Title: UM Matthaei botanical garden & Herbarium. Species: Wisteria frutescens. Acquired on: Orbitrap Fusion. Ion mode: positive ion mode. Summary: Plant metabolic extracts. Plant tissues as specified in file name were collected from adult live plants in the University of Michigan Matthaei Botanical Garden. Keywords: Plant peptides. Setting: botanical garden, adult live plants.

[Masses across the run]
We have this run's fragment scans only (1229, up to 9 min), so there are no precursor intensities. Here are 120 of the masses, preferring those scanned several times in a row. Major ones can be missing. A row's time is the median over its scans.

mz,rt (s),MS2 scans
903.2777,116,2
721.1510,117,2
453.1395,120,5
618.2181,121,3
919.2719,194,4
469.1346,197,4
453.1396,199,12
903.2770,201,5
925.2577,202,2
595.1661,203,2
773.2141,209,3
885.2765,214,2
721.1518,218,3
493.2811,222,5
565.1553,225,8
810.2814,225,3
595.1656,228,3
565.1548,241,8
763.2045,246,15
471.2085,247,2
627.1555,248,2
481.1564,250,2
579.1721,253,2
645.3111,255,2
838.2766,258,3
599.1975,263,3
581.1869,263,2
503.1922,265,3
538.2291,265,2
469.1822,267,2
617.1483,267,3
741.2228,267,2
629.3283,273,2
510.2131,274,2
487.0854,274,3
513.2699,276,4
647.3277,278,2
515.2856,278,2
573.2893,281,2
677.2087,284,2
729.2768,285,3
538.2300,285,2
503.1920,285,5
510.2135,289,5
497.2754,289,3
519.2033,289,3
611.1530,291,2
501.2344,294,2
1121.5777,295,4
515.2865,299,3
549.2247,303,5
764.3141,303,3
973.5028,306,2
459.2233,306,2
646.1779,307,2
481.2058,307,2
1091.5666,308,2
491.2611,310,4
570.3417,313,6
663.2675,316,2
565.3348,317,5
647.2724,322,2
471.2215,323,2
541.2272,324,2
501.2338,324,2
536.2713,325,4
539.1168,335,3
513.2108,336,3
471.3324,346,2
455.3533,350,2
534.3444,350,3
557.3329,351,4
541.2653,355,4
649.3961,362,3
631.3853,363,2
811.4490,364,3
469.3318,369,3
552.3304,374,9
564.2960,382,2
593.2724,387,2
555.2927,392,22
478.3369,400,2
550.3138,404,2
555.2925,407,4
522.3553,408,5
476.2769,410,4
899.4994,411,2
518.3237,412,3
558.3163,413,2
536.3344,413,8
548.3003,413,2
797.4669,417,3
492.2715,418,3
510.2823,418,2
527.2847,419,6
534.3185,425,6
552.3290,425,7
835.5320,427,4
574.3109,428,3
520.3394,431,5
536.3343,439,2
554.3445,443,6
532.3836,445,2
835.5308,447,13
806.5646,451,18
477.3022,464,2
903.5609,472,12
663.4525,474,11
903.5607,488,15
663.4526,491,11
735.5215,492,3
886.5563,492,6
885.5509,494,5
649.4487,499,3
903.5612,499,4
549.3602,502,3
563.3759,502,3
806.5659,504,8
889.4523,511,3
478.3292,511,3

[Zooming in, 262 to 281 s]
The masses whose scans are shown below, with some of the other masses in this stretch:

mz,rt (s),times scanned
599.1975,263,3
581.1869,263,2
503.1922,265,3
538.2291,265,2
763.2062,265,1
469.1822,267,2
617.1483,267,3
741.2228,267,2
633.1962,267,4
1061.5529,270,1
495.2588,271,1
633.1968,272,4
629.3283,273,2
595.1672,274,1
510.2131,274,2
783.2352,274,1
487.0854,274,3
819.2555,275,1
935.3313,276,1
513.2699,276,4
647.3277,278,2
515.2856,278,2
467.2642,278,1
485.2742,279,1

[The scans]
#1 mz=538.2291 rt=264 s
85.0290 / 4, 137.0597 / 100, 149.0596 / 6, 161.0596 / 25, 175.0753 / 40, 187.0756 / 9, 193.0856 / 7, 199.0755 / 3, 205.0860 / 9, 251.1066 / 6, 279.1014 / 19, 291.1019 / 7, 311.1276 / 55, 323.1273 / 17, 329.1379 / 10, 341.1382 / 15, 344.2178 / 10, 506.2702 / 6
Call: Tentative: Dehydrodiconiferyl alcohol 4-O-beta-D-glucopyranoside (C26H32O11, [M+NH4]+), COc1cc(C2Oc3c(OC)cc(C=CCO)cc3C2CO)ccc1OC1OC(CO)C(O)C(O)C1O, or a close isomer. Belongs to Phenylpropanoids and polyketides > 2-arylbenzofuran flavonoids.
Fragment ions:
  85.0290 C4H5O2+
  137.0597 C8H9O2+
  149.0596 C9H9O2+
  161.0596 C10H9O2+
  175.0753 C11H11O2+
  187.0756 C12H11O2+
  193.0856 C11H13O3+
  199.0755 C13H11O2+
  205.0860 C12H13O3+
  251.1066 C17H15O2+
  279.1014 C18H15O3+
  291.1019 C19H15O3+
  311.1276 C19H19O4+
  329.1379 C19H21O5+
  341.1382 C20H21O5+

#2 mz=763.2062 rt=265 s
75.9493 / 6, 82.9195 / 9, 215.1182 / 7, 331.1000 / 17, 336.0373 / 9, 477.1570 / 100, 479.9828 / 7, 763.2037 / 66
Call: Ion C33H40NaO19+, likely [M+Na]+ of C33H40O19; structure open. Estimated probability 0.74. Likely class: Flavonoids.
Structure candidates for C33H40O19 [M+Na]+, most likely first:
  CC1OC(OCC2OC(Oc3c(-c4ccc(O)cc4)oc4cc(O)cc(O)c4c3=O)C(O)C(OC3OC(C)C(O)C(O)C3O)C2O)C(O)C(O)C1O, p=0.22
  CC1OC(OC2C(C)OC(OCC3OC(Oc4c(-c5ccc(O)cc5)oc5cc(O)cc(O)c5c4=O)C(O)C(O)C3O)C(O)C2O)C(O)C(O)C1O, p=0.13
  Clitorin, CC1OC(OCC2OC(Oc3c(-c4ccc(O)cc4)oc4cc(O)cc(O)c4c3=O)C(OC3OC(C)C(O)C(O)C3O)C(O)C2O)C(O)C(O)C1O, p=0.11
  CC1OC(Oc2c(-c3ccc(O)cc3)oc3cc(O)cc(O)c3c2=O)C(OC2OC(CC3OC(CO)C(O)C(O)C3O)C(O)C(O)C2O)C(O)C1O, p=0.05
  something else, p=0.49

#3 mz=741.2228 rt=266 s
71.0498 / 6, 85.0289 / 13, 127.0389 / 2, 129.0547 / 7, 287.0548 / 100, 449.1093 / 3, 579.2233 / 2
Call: Elutes with scan 2, and together they fit one molecule, C33H40O19, as [M+Na]+ there and [M+H]+ here. So this ion is probably C33H41O19+.
Fragment ions:
  71.0498 C4H7O+
  85.0289 C4H5O2+
  129.0547 C6H9O3+
  287.0548 C15H11O6+
Structure candidates for C33H40O19 [M+H]+, most likely first:
  Kaempferol-3-Glucoside-2''-Rhamnoside-7-Rhamnoside, CC1OC(Oc2cc(O)c3c(=O)c(OC4OC(CO)C(O)C(O)C4OC4OC(C)C(O)C(O)C4O)c(-c4ccc(O)cc4)oc3c2)C(O)C(O)C1O, p=0.16
  CC1OC(Oc2cc(O)c3c(=O)c(OC4OC(C)C(O)C(O)C4OC4OC(CO)C(O)C(O)C4O)c(-c4ccc(O)cc4)oc3c2)C(O)C(O)C1O, p=0.10
  CC1OC(Oc2c(-c3ccc(O)cc3)oc3cc(OC4OC(CO)C(O)C(O)C4OC4OC(C)C(O)C(O)C4O)cc(O)c3c2=O)C(O)C(O)C1O, p=0.09
  CC1OC(Oc2cc(O)c3c(=O)c(OC4OC(C)C(OC5OC(CO)C(O)C(O)C5O)C(O)C4O)c(-c4ccc(O)cc4)oc3c2)C(O)C(O)C1O, p=0.08
  something else, p=0.57

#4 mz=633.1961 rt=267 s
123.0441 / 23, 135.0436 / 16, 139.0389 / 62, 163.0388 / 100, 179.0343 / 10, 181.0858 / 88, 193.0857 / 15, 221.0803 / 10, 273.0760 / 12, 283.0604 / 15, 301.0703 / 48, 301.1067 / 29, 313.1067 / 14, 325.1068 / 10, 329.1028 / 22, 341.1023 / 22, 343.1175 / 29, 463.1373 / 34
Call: Ion C34H33O12+, likely [M+H]+ of C34H32O12; structure open. Estimated probability 0.97.
Fragment ions:
  123.0441 C7H7O2+
  135.0436 C8H7O2+
  139.0389 C7H7O3+
  163.0388 C9H7O3+
  179.0343 C9H7O4+
  181.0858 C10H13O3+
  193.0857 C11H13O3+
  221.0803 C12H13O4+
  273.0760 C15H13O5+
  283.0604 C16H11O5+
  301.0703 C16H13O6+
  301.1067 C17H17O5+
  313.1067 C18H17O5+
  325.1068 C19H17O5+
  329.1028 C18H17O6+
  341.1023 C19H17O6+
  343.1175 C19H19O6+
  463.1373 C26H23O8+

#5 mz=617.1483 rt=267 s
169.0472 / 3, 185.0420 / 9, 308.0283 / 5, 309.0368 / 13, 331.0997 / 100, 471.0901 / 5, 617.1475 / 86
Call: [M+Na]+ of C27H30O15; probably kaempferol-3-O-rutinoside, CC1OC(OCC2OC(Oc3c(-c4ccc(O)cc4)oc4cc(O)cc(O)c4c3=O)C(O)C(O)C2O)C(O)C(O)C1O or a near isomer. Estimated probability 0.83. Likely class: Flavonoids.
Fragment ions:
  185.0420 C6H10NaO5+
  309.0368 C15H10NaO6+
  331.0997 C12H20NaO9+
  471.0901 C21H20NaO11+
  617.1475 precursor

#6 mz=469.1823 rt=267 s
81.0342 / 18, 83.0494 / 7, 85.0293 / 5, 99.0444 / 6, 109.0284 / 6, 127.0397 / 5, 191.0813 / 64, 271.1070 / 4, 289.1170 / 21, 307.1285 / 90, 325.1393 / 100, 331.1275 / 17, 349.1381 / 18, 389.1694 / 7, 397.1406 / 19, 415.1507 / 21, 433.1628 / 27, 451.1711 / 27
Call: Best ion formula, uncertain: C21H29N2O10+. Estimated probability 0.85.
Fragment ions:
  81.0342 C5H5O+
  83.0494 C5H7O+
  85.0293 C4H5O2+
  99.0444 C5H7O2+
  109.0284 C6H5O2+
  127.0397 C6H7O3+
  191.0813 C10H11N2O2+
  271.1070 C15H15N2O3+
  289.1170 C15H17N2O4+
  307.1285 C15H19N2O5+
  325.1393 C15H21N2O6+
  331.1275 C17H19N2O5+
  349.1381 C17H21N2O6+
  389.1694 C20H25N2O6+
  397.1406 C21H21N2O6+
  415.1507 C21H23N2O7+
  433.1628 C21H25N2O8+
  451.1711 C21H27N2O9+

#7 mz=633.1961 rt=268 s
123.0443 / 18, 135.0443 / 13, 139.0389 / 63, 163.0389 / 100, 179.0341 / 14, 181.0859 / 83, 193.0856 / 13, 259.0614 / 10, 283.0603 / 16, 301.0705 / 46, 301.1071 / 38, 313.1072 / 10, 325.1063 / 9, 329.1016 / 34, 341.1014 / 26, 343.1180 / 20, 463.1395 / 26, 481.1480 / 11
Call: Ion C34H33O12+, likely [M+H]+ of C34H32O12; structure open. Estimated probability 0.97.
Fragment ions:
  123.0443 C7H7O2+
  135.0443 C8H7O2+
  139.0389 C7H7O3+
  163.0389 C9H7O3+
  179.0341 C9H7O4+
  181.0859 C10H13O3+
  193.0856 C11H13O3+
  259.0614 C14H11O5+
  283.0603 C16H11O5+
  301.0705 C16H13O6+
  301.1071 C17H17O5+
  313.1072 C18H17O5+
  325.1063 C19H17O5+
  329.1016 C18H17O6+
  341.1014 C19H17O6+
  343.1180 C19H19O6+
  463.1395 C26H23O8+
  481.1480 C26H25O9+

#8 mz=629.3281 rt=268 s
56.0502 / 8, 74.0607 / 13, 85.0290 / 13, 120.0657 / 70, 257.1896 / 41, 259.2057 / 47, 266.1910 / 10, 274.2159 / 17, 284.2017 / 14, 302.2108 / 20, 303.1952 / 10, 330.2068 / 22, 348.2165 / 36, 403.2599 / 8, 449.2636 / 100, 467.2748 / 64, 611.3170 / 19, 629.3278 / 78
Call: Neutral losses: H2O to 611.3170, C6H10O5 to 467.2748, C6H12O6 to 449.2636. Fragments with one fitting formula: 120.0657 C4H10NO3+, 85.0290 C4H5O2+, 74.0607 C3H8NO+, 56.0502 C3H6N+. Formula candidates: C30H49N2O12+, score 0.24. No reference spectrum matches.

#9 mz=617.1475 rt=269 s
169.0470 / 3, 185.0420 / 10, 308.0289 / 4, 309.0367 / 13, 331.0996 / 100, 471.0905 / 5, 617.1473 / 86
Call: [M+Na]+ of C27H30O15; probably kaempferol-3-O-rutinoside, CC1OC(OCC2OC(Oc3c(-c4ccc(O)cc4)oc4cc(O)cc(O)c4c3=O)C(O)C(O)C2O)C(O)C(O)C1O or a near isomer. Estimated probability 0.83. Likely class: Flavonoids.
Fragment ions:
  185.0420 C6H10NaO5+
  309.0367 C15H10NaO6+
  331.0996 C12H20NaO9+
  471.0905 C21H20NaO11+
  617.1473 precursor

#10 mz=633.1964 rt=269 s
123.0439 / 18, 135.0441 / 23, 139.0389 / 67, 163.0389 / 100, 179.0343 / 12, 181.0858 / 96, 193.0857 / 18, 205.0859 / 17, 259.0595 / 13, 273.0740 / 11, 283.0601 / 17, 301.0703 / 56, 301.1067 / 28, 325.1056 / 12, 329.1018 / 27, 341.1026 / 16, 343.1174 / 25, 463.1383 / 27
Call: Ion C34H33O12+, likely [M+H]+ of C34H32O12; structure open. Estimated probability 0.97.
Fragment ions:
  123.0439 C7H7O2+
  135.0441 C8H7O2+
  139.0389 C7H7O3+
  163.0389 C9H7O3+
  179.0343 C9H7O4+
  181.0858 C10H13O3+
  193.0857 C11H13O3+
  205.0859 C12H13O3+
  259.0595 C14H11O5+
  273.0740 C15H13O5+
  283.0601 C16H11O5+
  301.0703 C16H13O6+
  301.1067 C17H17O5+
  325.1056 C19H17O5+
  329.1018 C18H17O6+
  341.1026 C19H17O6+
  343.1174 C19H19O6+
  463.1383 C26H23O8+

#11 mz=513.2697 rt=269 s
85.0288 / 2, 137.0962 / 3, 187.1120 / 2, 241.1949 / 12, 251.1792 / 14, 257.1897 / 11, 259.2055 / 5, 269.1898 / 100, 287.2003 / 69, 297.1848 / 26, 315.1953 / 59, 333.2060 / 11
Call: Ion C26H41O10+, likely [M+H]+ of C26H40O10; structure open. Estimated probability 0.86. Likely class: Prenol lipids.
Fragment ions:
  241.1949 C18H25+
  251.1792 C19H23+
  257.1897 C18H25O+
  259.2055 C18H27O+
  269.1898 C19H25O+
  287.2003 C19H27O2+
  315.1953 C20H27O3+
  333.2060 C20H29O4+

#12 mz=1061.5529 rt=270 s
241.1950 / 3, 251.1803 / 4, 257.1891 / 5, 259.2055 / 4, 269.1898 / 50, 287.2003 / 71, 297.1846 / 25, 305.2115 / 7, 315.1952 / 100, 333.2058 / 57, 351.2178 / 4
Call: Best ion formula, uncertain: C52H85O22+. Estimated probability 0.51.
Fragment ions:
  257.1891 C18H25O+
  259.2055 C18H27O+
  269.1898 C19H25O+
  287.2003 C19H27O2+
  297.1846 C20H25O2+
  305.2115 C19H29O3+
  315.1952 C20H27O3+
  333.2058 C20H29O4+
  351.2178 C20H31O5+

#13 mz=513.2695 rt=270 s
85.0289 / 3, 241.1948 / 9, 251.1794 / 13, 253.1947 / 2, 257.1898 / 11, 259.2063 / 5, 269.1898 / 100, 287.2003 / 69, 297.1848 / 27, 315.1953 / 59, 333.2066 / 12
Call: Ion C26H41O10+, likely [M+H]+ of C26H40O10; structure open. Estimated probability 0.86. Likely class: Prenol lipids.
Fragment ions:
  241.1948 C18H25+
  251.1794 C19H23+
  257.1898 C18H25O+
  259.2063 C18H27O+
  269.1898 C19H25O+
  287.2003 C19H27O2+
  315.1953 C20H27O3+
  333.2066 C20H29O4+

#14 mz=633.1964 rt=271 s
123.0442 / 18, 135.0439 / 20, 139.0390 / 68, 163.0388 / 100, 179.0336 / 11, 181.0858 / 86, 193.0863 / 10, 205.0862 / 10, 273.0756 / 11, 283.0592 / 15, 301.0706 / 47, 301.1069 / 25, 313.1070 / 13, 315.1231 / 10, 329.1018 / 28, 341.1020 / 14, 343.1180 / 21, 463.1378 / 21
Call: Ion C34H33O12+, likely [M+H]+ of C34H32O12; structure open. Estimated probability 0.97.
Fragment ions:
  123.0442 C7H7O2+
  135.0439 C8H7O2+
  139.0390 C7H7O3+
  163.0388 C9H7O3+
  179.0336 C9H7O4+
  181.0858 C10H13O3+
  193.0863 C11H13O3+
  205.0862 C12H13O3+
  273.0756 C15H13O5+
  283.0592 C16H11O5+
  301.0706 C16H13O6+
  301.1069 C17H17O5+
  313.1070 C18H17O5+
  315.1231 C18H19O5+
  329.1018 C18H17O6+
  341.1020 C19H17O6+
  343.1180 C19H19O6+
  463.1378 C26H23O8+

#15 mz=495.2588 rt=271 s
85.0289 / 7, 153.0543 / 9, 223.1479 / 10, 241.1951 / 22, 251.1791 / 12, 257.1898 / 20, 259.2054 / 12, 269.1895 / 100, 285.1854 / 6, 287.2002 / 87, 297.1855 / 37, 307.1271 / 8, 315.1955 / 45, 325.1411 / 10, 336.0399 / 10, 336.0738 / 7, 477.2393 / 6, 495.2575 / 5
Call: Best ion formula, uncertain: C26H39O9+. Estimated probability 0.75.
Fragment ions:
  85.0289 C4H5O2+
  153.0543 C8H9O3+
  223.1479 C17H19+
  241.1951 C18H25+
  251.1791 C19H23+
  257.1898 C18H25O+
  259.2054 C18H27O+
  269.1895 C19H25O+
  285.1854 C19H25O2+
  287.2002 C19H27O2+
  297.1855 C20H25O2+
  315.1955 C20H27O3+
  495.2575 precursor

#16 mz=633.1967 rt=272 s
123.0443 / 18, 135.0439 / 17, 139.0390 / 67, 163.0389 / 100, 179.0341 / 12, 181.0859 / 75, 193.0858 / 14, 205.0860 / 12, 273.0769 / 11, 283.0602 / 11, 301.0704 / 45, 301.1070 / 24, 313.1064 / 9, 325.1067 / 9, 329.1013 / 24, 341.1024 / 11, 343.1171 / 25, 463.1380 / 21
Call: Ion C34H33O12+, likely [M+H]+ of C34H32O12; structure open. Estimated probability 0.97.
Fragment ions:
  123.0443 C7H7O2+
  135.0439 C8H7O2+
  139.0390 C7H7O3+
  163.0389 C9H7O3+
  179.0341 C9H7O4+
  181.0859 C10H13O3+
  193.0858 C11H13O3+
  205.0860 C12H13O3+
  273.0769 C15H13O5+
  283.0602 C16H11O5+
  301.0704 C16H13O6+
  301.1070 C17H17O5+
  313.1064 C18H17O5+
  325.1067 C19H17O5+
  329.1013 C18H17O6+
  341.1024 C19H17O6+
  343.1171 C19H19O6+
  463.1380 C26H23O8+

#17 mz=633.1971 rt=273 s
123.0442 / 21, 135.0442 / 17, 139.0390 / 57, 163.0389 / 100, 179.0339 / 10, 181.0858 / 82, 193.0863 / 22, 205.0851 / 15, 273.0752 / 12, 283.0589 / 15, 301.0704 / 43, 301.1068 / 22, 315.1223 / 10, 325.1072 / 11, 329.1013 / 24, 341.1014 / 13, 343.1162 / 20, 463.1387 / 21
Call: Ion C34H33O12+, likely [M+H]+ of C34H32O12; structure open. Estimated probability 0.97.
Fragment ions:
  123.0442 C7H7O2+
  135.0442 C8H7O2+
  139.0390 C7H7O3+
  163.0389 C9H7O3+
  179.0339 C9H7O4+
  181.0858 C10H13O3+
  193.0863 C11H13O3+
  205.0851 C12H13O3+
  273.0752 C15H13O5+
  283.0589 C16H11O5+
  301.0704 C16H13O6+
  301.1068 C17H17O5+
  315.1223 C18H19O5+
  325.1072 C19H17O5+
  329.1013 C18H17O6+
  341.1014 C19H17O6+
  343.1162 C19H19O6+
  463.1387 C26H23O8+

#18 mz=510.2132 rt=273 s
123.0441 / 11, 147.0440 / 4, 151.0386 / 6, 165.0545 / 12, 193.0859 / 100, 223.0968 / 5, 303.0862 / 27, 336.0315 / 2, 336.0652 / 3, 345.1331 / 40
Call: Formula candidates: C28H32NO8+, score 0.41. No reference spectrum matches.

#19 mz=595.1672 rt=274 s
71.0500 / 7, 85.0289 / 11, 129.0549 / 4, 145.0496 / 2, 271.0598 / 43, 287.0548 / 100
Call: Ion formula C27H31O15+; adduct and structure open. Estimated probability 1.00. Likely class: Flavonoids.
Fragment ions:
  71.0500 C4H7O+
  85.0289 C4H5O2+
  129.0549 C6H9O3+
  271.0598 C15H11O5+
  287.0548 C15H11O6+

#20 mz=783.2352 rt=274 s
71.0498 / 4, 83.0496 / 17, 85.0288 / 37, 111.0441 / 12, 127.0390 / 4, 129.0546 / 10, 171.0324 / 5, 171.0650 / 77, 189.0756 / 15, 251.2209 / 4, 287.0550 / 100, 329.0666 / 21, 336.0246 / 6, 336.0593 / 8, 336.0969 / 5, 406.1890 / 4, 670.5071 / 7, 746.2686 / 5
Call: Tentatively CC(=O)OC1C(C)OC(Oc2cc(O)c3c(=O)c(OC4OC(COC5OC(C)C(O)C(O)C5O)C(O)C(O)C4O)c(-c4ccc(O)cc4)oc3c2)C(O)C1O or a related isomer (C35H42O20, [M+H]+). Estimated probability 0.52. Likely class: Flavonoids.
Fragment ions:
  71.0498 C4H7O+
  83.0496 C5H7O+
  85.0288 C4H5O2+
  111.0441 C6H7O2+
  127.0390 C6H7O3+
  129.0546 C6H9O3+
  171.0650 C8H11O4+
  189.0756 C8H13O5+
  287.0550 C15H11O6+
  329.0666 C17H13O7+

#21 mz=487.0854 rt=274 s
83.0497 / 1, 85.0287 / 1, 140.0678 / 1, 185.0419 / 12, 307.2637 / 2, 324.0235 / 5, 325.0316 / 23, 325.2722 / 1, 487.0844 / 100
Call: Tentatively Hyperoside, O=c1c(OC2OC(CO)C(O)C(O)C2O)c(-c2ccc(O)c(O)c2)oc2cc(O)cc(O)c12 or a related isomer (C21H20O12, [M+Na]+). Estimated probability 0.64. Likely class: Flavonoids.
Fragment ions:
  185.0419 C6H10NaO5+
  324.0235 C15H9NaO7+•
  325.0316 C15H10NaO7+
  487.0844 precursor

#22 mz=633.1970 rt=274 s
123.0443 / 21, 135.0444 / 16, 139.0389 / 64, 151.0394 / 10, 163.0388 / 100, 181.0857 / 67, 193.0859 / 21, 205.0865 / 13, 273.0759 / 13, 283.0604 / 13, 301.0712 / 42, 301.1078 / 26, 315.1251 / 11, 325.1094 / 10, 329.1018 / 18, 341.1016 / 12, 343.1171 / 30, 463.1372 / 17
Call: Ion C34H33O12+, likely [M+H]+ of C34H32O12; structure open. Estimated probability 0.97.
Fragment ions:
  123.0443 C7H7O2+
  135.0444 C8H7O2+
  139.0389 C7H7O3+
  151.0394 C8H7O3+
  163.0388 C9H7O3+
  181.0857 C10H13O3+
  193.0859 C11H13O3+
  205.0865 C12H13O3+
  273.0759 C15H13O5+
  283.0604 C16H11O5+
  301.0712 C16H13O6+
  301.1078 C17H17O5+
  315.1251 C18H19O5+
  325.1094 C19H17O5+
  329.1018 C18H17O6+
  341.1016 C19H17O6+
  343.1171 C19H19O6+
  463.1372 C26H23O8+

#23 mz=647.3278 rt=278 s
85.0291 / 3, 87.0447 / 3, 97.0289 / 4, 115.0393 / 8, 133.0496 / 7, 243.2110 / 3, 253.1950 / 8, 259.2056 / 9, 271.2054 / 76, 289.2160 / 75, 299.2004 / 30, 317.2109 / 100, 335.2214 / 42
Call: Ion formula C31H51O14+; adduct and structure open. Estimated probability 0.97. Likely class: Prenol lipids.
Fragment ions:
  97.0289 C5H5O2+
  115.0393 C5H7O3+
  133.0496 C5H9O4+
  253.1950 C19H25+
  259.2056 C18H27O+
  271.2054 C19H27O+
  289.2160 C19H29O2+
  299.2004 C20H27O2+
  317.2109 C20H29O3+
  335.2214 C20H31O4+

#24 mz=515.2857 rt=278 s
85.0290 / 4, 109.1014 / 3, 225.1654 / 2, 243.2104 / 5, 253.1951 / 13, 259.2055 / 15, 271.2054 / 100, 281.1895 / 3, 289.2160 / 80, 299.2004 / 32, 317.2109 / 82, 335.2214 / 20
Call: Tentatively CC1(CCOC2OC(CO)C(O)C(O)C2O)CCC23OC2(C1)C(O)CC1C(C)(C(=O)O)CCCC13C or a related isomer (C26H42O10, [M+H]+). Estimated probability 0.62. Likely class: Prenol lipids.
Fragment ions:
  243.2104 C18H27+
  253.1951 C19H25+
  259.2055 C18H27O+
  271.2054 C19H27O+
  289.2160 C19H29O2+
  317.2109 C20H29O3+
  335.2214 C20H31O4+
Structure candidates for C26H42O10 [M+H]+, most likely first:
  CC1(CCOC2OC(CO)C(O)C(O)C2O)CCC23OC2(C1)C(O)CC1C(C)(C(=O)O)CCCC13C, p=0.29
  something else, p=0.71

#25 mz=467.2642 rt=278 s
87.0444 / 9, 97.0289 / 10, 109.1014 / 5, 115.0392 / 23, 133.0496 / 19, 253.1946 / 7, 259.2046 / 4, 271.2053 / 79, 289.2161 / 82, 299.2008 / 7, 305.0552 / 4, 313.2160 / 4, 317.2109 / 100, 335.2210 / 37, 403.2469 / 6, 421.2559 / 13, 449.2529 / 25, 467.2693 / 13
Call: Ion C25H39O8+, likely [M+H]+ of C25H38O8; structure open. Estimated probability 0.84.
Fragment ions:
  87.0444 C4H7O2+
  97.0289 C5H5O2+
  109.1014 C8H13+
  115.0392 C5H7O3+
  133.0496 C5H9O4+
  253.1946 C19H25+
  259.2046 C18H27O+
  271.2053 C19H27O+
  289.2161 C19H29O2+
  299.2008 C20H27O2+
  313.2160 C21H29O2+
  317.2109 C20H29O3+
  335.2210 C20H31O4+
  403.2469 C24H35O5+
  421.2559 C24H37O6+
  449.2529 C25H37O7+
  467.2693 precursor

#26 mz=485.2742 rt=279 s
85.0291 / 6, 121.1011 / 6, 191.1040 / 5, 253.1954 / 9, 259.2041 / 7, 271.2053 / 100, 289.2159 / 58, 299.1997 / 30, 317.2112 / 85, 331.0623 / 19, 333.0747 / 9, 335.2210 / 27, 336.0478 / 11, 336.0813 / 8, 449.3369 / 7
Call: Best ion formula, uncertain: C25H41O9+. Estimated probability 0.75.
Fragment ions:
  85.0291 C4H5O2+
  121.1011 C9H13+
  253.1954 C19H25+
  259.2041 C18H27O+
  271.2053 C19H27O+
  289.2159 C19H29O2+
  317.2112 C20H29O3+
  335.2210 C20H31O4+

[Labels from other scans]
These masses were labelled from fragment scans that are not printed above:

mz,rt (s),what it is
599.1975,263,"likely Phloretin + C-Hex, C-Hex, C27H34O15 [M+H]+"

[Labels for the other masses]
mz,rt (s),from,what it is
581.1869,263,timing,"probably [M+H-H2O]+ of the molecule that gives 599.1975 (likely Phloretin + C-Hex, C-Hex)"
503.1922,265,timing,probably [M+H-H2O]+ of the molecule that gives 538.2291 (C26H32O11)
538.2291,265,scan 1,"tentatively Dehydrodiconiferyl alcohol 4-O-beta-D-glucopyranoside or an isomer, C26H32O11 [M+NH4]+"
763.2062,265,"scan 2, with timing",probably [M+Na]+ of the molecule that gives 741.2228 (C33H40O19)
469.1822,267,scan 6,tentatively C21H29N2O10+
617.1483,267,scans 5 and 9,"likely kaempferol-3-O-rutinoside or an isomer, C27H30O15 [M+Na]+"
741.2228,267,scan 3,probably C33H40O19 [M+H]+
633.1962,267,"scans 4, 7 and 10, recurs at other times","probably C34H32O12 [M+H]+ (perhaps background, or a peak's tail)"
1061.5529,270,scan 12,tentatively C52H85O22+
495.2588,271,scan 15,tentatively C26H39O9+
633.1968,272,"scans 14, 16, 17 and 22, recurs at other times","probably C34H32O12 [M+H]+ (perhaps background, or a peak's tail)"
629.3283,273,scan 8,no label
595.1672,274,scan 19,C27H31O15+
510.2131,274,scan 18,no label
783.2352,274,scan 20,"tentatively CC(=O)OC1C(C)OC(Oc2cc(O)c3c(=O)c(OC4OC(COC5OC(C)C(O)C(O)C5O)C(O)C(O)C4O)c(-c4ccc(O)cc4)oc3c2)C(O)C1O or an isomer, C35H42O20 [M+H]+"
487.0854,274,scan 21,"tentatively Hyperoside or an isomer, C21H20O12 [M+Na]+"
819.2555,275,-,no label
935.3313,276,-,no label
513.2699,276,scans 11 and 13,probably C26H40O10 [M+H]+
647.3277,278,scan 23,C31H51O14+
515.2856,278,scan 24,"tentatively CC1(CCOC2OC(CO)C(O)C(O)C2O)CCC23OC2(C1)C(O)CC1C(C)(C(=O)O)CCCC13C or an isomer, C26H42O10 [M+H]+"
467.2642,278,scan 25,probably C25H38O8 [M+H]+
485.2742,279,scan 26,tentatively C25H41O9+

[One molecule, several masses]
- At 263 s, 2 masses probably come from one molecule, likely Phloretin + C-Hex, C-Hex (C27H34O15): 599.1975 [M+H]+ and 581.1869 [M+H-H2O]+.
- At 265 s, 2 masses probably come from one molecule, tentatively Dehydrodiconiferyl alcohol 4-O-beta-D-glucopyranoside or an isomer (C26H32O11): 538.2291 [M+NH4]+ and 503.1922 [M+H-H2O]+.
- At 267 s, 2 masses probably come from one molecule, C33H40O19: 741.2228 [M+H]+ and 763.2062 [M+Na]+.